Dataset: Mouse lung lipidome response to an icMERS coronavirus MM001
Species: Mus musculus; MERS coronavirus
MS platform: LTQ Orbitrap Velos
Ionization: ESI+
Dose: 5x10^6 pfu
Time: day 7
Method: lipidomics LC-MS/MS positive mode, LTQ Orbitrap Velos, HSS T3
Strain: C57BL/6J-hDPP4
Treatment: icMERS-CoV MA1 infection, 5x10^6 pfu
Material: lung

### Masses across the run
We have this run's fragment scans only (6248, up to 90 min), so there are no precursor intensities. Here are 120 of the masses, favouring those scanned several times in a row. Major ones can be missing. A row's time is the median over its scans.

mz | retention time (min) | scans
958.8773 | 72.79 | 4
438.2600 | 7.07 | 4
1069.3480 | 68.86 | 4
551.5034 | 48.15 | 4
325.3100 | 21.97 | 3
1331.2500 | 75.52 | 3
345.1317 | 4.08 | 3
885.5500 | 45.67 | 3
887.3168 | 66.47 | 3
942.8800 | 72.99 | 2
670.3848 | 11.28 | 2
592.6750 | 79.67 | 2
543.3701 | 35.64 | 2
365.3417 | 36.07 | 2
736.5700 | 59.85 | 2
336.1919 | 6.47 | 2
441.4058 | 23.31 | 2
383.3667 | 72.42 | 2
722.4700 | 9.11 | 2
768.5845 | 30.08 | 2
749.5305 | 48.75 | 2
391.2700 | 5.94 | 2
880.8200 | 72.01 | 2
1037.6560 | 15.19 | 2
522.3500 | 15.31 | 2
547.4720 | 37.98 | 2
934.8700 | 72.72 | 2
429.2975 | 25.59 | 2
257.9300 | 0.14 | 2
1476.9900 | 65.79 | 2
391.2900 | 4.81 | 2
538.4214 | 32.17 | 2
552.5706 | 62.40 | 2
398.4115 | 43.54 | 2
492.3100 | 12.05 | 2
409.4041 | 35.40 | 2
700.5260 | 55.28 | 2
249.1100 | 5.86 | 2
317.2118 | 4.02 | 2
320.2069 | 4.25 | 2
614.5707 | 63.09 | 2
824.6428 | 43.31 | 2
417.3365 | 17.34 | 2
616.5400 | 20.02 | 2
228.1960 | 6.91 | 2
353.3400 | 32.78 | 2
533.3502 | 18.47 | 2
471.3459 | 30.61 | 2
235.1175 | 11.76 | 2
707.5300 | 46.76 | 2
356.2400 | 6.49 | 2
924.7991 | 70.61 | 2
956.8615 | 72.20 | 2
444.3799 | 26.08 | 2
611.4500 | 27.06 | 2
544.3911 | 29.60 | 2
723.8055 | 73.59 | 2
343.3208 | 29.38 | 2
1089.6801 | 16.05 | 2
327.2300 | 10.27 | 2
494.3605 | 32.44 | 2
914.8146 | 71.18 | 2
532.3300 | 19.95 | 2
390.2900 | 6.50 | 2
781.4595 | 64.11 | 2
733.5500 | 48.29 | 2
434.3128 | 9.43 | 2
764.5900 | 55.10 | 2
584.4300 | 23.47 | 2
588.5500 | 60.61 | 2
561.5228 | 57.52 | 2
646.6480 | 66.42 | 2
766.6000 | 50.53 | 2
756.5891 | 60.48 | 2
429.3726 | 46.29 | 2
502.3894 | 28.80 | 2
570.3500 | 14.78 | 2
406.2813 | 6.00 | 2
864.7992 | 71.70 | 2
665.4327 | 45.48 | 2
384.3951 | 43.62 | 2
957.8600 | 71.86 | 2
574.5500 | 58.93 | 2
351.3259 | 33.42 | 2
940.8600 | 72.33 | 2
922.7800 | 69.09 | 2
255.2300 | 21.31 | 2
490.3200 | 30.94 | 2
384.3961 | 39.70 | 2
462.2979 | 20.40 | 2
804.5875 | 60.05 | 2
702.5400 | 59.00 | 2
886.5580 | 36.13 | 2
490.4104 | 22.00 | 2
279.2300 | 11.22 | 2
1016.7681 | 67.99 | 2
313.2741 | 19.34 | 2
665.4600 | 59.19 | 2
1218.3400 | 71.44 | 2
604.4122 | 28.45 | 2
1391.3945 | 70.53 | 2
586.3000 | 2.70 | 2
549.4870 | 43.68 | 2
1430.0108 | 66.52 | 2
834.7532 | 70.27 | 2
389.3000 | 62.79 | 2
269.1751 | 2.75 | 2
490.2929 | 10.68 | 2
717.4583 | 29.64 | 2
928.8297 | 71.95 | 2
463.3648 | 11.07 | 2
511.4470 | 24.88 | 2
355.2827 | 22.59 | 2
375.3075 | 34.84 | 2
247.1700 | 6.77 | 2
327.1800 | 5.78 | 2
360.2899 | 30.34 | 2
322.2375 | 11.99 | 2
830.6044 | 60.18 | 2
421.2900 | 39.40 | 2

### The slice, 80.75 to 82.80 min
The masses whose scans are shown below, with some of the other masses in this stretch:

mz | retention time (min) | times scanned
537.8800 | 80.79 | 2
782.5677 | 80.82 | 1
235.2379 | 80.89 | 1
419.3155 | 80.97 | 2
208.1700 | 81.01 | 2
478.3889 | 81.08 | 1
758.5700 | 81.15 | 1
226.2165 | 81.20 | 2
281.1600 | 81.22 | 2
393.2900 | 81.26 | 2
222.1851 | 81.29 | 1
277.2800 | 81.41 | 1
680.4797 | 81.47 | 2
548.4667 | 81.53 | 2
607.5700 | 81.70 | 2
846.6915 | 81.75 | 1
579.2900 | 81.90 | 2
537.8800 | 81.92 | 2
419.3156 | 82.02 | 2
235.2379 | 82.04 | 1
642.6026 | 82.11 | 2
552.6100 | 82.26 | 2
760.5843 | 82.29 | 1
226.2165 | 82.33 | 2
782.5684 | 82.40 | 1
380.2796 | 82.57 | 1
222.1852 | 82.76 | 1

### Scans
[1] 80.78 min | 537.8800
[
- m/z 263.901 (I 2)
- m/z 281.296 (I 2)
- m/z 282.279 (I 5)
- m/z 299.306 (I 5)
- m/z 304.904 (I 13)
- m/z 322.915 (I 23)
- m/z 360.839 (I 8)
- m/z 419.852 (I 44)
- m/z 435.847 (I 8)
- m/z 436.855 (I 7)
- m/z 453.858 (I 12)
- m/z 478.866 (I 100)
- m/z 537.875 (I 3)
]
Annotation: Likely inorganic or metal-containing ion.

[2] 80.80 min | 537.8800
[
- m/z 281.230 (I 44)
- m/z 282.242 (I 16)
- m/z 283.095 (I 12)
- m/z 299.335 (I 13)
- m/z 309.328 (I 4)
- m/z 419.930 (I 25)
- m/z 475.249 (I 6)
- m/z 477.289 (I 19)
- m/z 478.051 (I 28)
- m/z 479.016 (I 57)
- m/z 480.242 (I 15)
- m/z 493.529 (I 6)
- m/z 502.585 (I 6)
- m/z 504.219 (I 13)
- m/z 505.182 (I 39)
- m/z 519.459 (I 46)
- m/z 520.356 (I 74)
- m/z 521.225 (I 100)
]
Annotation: Likely inorganic or metal-containing ion. This scan alone may not settle the call.

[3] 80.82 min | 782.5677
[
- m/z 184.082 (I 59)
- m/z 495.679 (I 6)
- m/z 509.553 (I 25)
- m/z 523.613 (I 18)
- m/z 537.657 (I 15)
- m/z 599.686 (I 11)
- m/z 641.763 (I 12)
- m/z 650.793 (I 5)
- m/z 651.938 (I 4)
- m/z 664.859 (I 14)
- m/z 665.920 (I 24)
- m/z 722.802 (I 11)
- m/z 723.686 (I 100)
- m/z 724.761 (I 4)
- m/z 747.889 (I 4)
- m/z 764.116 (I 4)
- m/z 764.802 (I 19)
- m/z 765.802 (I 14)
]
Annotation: Tentative composition C44H81NO8P+. Some main peaks are unassigned, so the spectrum may be mixed.

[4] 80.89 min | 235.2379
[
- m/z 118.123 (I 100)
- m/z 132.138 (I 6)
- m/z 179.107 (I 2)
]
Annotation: Composition C12H31N2O2+; not identified further.
Annotated peaks:
- 118.123 = C6H16NO+
- 132.138 = C7H18NO+

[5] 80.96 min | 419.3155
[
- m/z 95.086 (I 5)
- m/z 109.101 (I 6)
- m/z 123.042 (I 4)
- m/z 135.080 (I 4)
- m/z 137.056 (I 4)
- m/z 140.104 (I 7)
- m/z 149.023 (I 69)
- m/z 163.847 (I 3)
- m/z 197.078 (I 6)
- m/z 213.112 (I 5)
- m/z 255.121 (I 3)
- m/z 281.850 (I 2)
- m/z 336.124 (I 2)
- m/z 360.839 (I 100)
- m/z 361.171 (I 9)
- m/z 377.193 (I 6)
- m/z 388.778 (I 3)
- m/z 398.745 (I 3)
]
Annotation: Tentative composition C26H43O4+. The call may need more than this one scan.

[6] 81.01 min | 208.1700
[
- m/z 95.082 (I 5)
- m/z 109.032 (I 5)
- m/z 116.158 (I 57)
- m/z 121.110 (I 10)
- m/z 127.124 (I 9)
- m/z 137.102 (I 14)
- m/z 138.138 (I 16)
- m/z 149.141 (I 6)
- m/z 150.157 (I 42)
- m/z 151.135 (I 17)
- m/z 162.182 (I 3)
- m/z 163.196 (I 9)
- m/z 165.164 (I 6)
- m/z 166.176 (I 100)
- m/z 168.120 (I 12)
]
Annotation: By mass alone: 165.164 C12H21+.

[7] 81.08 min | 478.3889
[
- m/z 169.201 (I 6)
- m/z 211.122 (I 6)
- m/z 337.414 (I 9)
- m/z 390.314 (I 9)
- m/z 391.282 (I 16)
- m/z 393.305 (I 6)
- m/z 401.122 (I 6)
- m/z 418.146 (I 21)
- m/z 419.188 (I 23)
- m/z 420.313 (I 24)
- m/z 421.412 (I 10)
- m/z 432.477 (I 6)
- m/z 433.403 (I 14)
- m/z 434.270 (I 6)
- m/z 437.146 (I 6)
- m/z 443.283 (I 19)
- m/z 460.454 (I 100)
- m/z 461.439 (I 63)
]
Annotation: Tentative composition C29H52NO4+.

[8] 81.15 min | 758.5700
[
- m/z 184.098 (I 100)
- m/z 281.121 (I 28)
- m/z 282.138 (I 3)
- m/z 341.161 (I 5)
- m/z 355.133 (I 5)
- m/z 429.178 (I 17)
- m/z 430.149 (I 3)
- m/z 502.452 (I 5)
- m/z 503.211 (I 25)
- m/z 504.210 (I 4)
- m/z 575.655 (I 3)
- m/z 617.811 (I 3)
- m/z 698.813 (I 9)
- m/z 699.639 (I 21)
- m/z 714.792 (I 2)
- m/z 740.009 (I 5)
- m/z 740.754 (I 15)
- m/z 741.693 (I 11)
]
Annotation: Tentative composition C42H81NO8P+.

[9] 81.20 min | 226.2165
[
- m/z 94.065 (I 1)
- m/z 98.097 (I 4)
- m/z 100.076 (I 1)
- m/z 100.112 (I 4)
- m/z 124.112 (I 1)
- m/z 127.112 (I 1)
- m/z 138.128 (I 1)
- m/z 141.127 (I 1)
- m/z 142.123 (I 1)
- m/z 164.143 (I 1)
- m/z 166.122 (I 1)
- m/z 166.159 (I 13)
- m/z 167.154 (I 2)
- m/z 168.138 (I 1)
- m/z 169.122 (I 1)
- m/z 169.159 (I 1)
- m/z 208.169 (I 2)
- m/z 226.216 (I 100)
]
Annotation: Likely formula C14H27NO ([M+H]+, ion C14H28NO+).
Annotated peaks:
- 94.065 = C6H8N+
- 98.097 = C6H12N+
- 100.076 = C5H10NO+
- 100.112 = C6H14N+
- 124.112 = C8H14N+
- 127.112 = C8H15O+
- 138.128 = C9H16N+
- 141.127 = C9H17O+
- 142.123 = C8H16NO+
- 164.143 = C11H18N+
- 166.159 = C11H20N+
- 168.138 = C10H18NO+
- 169.159 = C11H21O+
- 226.216 = C14H28NO+ (precursor)

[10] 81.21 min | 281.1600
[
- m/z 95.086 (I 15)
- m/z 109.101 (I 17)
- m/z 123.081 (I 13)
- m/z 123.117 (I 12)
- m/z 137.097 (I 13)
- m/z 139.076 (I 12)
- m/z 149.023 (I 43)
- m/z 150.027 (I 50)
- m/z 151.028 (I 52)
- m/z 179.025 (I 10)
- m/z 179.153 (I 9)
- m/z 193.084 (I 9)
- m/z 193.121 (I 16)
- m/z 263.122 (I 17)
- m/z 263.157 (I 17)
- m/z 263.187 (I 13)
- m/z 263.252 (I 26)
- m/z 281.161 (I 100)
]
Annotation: No annotation.

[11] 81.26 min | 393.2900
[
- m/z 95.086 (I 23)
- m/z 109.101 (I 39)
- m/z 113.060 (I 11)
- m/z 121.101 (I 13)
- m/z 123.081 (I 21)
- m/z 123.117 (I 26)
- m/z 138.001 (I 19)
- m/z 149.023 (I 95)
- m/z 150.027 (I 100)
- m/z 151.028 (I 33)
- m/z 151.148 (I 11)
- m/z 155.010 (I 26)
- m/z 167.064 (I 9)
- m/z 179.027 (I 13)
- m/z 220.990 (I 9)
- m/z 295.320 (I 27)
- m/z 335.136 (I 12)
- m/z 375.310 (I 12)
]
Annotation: By mass alone: 151.148 C11H19+, 123.117 C9H15+, 121.101 C9H13+, 109.101 C8H13+, 95.086 C7H11+.

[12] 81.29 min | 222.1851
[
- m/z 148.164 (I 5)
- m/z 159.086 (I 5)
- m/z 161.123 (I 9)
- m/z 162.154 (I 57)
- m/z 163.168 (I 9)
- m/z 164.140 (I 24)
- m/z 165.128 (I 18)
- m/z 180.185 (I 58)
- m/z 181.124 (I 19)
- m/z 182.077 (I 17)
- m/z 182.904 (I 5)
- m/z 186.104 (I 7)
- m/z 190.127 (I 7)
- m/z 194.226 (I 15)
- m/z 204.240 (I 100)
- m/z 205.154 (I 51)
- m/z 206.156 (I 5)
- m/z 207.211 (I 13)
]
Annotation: Tentative composition C14H24NO+. Some main peaks are unassigned, so the spectrum may be mixed.

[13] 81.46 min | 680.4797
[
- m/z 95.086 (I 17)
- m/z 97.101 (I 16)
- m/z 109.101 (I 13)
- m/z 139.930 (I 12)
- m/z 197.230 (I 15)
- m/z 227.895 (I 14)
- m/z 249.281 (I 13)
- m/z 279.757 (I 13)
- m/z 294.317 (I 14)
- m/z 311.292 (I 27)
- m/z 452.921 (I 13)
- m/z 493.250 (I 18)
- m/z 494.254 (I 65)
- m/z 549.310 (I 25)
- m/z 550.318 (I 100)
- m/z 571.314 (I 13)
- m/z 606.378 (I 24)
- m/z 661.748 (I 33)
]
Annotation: By mass alone: 97.101 C7H13+, 95.086 C7H11+.

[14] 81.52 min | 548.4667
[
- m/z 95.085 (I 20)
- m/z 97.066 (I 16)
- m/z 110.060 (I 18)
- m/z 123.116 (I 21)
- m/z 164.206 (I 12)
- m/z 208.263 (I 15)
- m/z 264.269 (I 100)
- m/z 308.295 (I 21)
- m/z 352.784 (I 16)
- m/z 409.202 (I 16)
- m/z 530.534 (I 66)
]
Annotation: Tentative composition C34H62NO4+.
Chance of each structure for C34H61NO4 [M+H]+:
- CCCCCCCCCCCCCCC(O)C(O)C(CO)NC(=O)CCCCCCCCCc1ccccc1 (in silico) (0.11)
- something else (0.89)
Annotated peaks:
- 95.085 = C7H11+
- 97.066 = C6H9O+
- 110.060 = C6H8NO+
- 123.116 = C9H15+
- 264.269 = C18H34N+
- 308.295 = C20H38NO+

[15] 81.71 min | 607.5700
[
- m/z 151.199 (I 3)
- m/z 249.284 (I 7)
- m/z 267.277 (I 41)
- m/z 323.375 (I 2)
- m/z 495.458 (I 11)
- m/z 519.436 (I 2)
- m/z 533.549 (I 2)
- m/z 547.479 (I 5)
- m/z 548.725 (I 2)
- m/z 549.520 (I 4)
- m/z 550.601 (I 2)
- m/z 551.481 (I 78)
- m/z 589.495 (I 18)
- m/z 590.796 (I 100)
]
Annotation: Composition C39H75O4+; not identified further. This scan alone may not settle the call.

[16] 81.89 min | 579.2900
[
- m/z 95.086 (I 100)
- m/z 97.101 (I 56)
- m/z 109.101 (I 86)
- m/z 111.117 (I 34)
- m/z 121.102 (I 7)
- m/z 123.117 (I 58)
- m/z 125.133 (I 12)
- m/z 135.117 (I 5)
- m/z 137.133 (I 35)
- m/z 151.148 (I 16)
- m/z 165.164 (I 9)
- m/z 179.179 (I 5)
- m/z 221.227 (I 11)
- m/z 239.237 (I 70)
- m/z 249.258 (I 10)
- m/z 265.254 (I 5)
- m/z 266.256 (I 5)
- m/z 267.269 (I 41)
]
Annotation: By mass alone: 165.164 C12H21+, 151.148 C11H19+, 137.133 C10H17+, 135.117 C10H15+, 125.133 C9H17+, 123.117 C9H15+, 121.102 C9H13+, 111.117 C8H15+, 109.101 C8H13+, 97.101 C7H13+, 95.086 C7H11+. Formula candidates: C29H43N2O10+, score 0.08.

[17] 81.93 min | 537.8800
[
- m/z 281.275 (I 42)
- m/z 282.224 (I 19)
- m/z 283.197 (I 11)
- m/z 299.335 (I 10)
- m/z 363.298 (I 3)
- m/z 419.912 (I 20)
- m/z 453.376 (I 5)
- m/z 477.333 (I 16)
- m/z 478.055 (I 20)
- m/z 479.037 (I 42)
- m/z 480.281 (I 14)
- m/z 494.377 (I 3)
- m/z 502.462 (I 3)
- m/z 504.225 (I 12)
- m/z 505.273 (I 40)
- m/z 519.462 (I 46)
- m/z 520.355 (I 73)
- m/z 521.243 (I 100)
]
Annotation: Likely inorganic or metal-containing ion. This scan alone may not settle the call.

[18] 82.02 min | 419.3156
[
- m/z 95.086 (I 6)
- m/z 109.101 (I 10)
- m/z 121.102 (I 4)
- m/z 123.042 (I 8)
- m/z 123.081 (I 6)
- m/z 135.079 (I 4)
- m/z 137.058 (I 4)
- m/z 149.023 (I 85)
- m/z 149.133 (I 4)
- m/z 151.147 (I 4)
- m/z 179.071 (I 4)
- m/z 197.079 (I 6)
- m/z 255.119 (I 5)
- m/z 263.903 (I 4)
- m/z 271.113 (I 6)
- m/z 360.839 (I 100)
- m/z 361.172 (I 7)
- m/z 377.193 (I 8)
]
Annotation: Likely formula C26H42O4 ([M+H]+, ion C26H43O4+).

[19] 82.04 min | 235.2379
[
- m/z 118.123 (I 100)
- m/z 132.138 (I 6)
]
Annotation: Composition C12H31N2O2+; not identified further. This scan alone may not settle the call.
Annotated peaks:
- 118.123 = C6H16NO+
- 132.138 = C7H18NO+

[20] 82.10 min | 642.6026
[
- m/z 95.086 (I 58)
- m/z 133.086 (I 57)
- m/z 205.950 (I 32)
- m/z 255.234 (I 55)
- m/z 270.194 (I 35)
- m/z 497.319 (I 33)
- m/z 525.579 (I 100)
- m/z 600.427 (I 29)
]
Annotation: Tentative composition C39H80NO5+.

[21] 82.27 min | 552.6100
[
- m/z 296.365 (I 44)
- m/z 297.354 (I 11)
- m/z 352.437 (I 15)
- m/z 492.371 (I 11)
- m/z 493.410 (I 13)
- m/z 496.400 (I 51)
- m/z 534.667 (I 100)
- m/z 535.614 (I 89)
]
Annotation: Likely inorganic or metal-containing ion.

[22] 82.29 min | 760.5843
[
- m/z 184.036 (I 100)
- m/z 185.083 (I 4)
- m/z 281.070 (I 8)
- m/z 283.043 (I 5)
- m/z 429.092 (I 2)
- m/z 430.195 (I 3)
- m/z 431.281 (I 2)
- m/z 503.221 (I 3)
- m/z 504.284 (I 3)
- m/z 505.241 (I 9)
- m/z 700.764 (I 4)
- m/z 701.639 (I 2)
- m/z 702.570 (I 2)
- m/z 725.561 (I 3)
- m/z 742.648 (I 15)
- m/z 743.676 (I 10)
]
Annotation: Composition C42H83NO8P+; not identified further. Likely class: Glycerophospholipids.
Annotated peaks:
- 184.036 = C8H8O5+•

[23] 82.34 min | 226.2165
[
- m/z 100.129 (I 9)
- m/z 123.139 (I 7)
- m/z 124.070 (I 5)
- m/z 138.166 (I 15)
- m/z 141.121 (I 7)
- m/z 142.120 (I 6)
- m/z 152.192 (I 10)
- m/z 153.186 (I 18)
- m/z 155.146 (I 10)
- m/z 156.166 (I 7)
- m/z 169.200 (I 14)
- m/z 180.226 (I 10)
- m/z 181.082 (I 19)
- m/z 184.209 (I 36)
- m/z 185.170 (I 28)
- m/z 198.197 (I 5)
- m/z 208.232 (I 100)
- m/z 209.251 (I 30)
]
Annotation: Composition C14H28NO+; not identified further. This scan alone may not settle the call. Some main peaks are unassigned, so the spectrum may be mixed.

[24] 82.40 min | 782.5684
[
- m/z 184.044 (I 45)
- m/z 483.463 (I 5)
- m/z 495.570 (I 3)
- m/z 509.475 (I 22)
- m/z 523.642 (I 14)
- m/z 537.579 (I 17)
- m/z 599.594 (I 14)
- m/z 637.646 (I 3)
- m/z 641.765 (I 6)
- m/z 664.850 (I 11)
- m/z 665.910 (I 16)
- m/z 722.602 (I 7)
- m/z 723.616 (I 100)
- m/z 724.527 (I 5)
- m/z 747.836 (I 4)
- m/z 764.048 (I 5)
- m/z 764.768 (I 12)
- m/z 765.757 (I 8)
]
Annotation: Tentative composition C44H81NO8P+.

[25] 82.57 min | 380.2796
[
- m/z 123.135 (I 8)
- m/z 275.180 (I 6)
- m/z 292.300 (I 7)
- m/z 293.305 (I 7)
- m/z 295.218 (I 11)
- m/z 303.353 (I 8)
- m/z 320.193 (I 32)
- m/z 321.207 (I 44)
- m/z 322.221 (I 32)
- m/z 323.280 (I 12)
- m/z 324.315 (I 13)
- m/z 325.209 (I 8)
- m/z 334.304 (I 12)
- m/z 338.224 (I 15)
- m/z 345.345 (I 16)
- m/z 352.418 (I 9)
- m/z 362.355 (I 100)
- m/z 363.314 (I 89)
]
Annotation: Tentative composition C22H38NO4+. Some main peaks are unassigned, so the spectrum may be mixed.

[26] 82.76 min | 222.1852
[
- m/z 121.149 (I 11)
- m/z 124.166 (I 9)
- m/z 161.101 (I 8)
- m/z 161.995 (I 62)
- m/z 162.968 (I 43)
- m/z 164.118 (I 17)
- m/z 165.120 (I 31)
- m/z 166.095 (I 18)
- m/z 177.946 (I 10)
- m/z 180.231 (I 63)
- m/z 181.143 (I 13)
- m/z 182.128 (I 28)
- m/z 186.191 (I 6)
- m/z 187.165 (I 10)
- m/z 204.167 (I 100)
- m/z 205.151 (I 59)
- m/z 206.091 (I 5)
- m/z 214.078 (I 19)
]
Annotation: Tentative composition C14H24NO+. Some main peaks are unassigned, so the spectrum may be mixed.

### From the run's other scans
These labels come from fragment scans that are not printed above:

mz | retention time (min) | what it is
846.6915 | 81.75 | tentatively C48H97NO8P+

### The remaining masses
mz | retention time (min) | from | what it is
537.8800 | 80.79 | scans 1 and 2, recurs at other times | probably an inorganic or metal-containing ion (perhaps background, or a peak's tail)
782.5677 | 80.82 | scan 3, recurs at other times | tentatively C44H81NO8P+ (the spectrum may be mixed) (perhaps background, or a peak's tail)
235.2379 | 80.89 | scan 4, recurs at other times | C12H31N2O2+ (perhaps background, or a peak's tail)
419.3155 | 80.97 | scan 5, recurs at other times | tentatively C26H43O4+ (perhaps background, or a peak's tail)
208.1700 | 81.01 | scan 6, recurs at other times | unassigned (perhaps background, or a peak's tail)
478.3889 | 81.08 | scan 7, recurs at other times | tentatively C29H52NO4+ (perhaps background, or a peak's tail)
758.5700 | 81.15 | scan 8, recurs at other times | tentatively C42H81NO8P+ (perhaps background, or a peak's tail)
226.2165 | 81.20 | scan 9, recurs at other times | probably C14H27NO [M+H]+ (perhaps background, or a peak's tail)
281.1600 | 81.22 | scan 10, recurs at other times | unassigned (perhaps background, or a peak's tail)
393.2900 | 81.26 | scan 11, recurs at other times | unassigned (perhaps background, or a peak's tail)
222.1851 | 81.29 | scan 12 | tentatively C14H24NO+ (the spectrum may be mixed)
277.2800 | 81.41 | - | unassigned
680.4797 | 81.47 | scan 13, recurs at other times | unassigned (perhaps background, or a peak's tail)
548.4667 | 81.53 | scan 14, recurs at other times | tentatively C34H62NO4+ (perhaps background, or a peak's tail)
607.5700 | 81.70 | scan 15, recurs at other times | probably C39H75O4+ (perhaps background, or a peak's tail)
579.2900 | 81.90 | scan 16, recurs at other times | unassigned (perhaps background, or a peak's tail)
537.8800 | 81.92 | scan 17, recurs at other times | probably an inorganic or metal-containing ion (perhaps background, or a peak's tail)
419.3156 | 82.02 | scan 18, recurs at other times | probably C26H42O4 [M+H]+ (perhaps background, or a peak's tail)
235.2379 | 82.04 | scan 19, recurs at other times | probably C12H31N2O2+ (perhaps background, or a peak's tail)
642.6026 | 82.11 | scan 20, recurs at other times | tentatively C39H80NO5+ (perhaps background, or a peak's tail)
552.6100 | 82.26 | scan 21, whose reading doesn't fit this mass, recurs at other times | unassigned (perhaps background, or a peak's tail)
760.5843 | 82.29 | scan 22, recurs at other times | C42H83NO8P+ (perhaps background, or a peak's tail)
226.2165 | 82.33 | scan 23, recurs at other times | probably C14H28NO+ (the spectrum may be mixed) (perhaps background, or a peak's tail)
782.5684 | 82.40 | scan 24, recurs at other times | tentatively C44H81NO8P+ (perhaps background, or a peak's tail)
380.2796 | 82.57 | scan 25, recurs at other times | tentatively C22H38NO4+ (the spectrum may be mixed) (perhaps background, or a peak's tail)
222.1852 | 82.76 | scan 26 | tentatively C14H24NO+ (the spectrum may be mixed)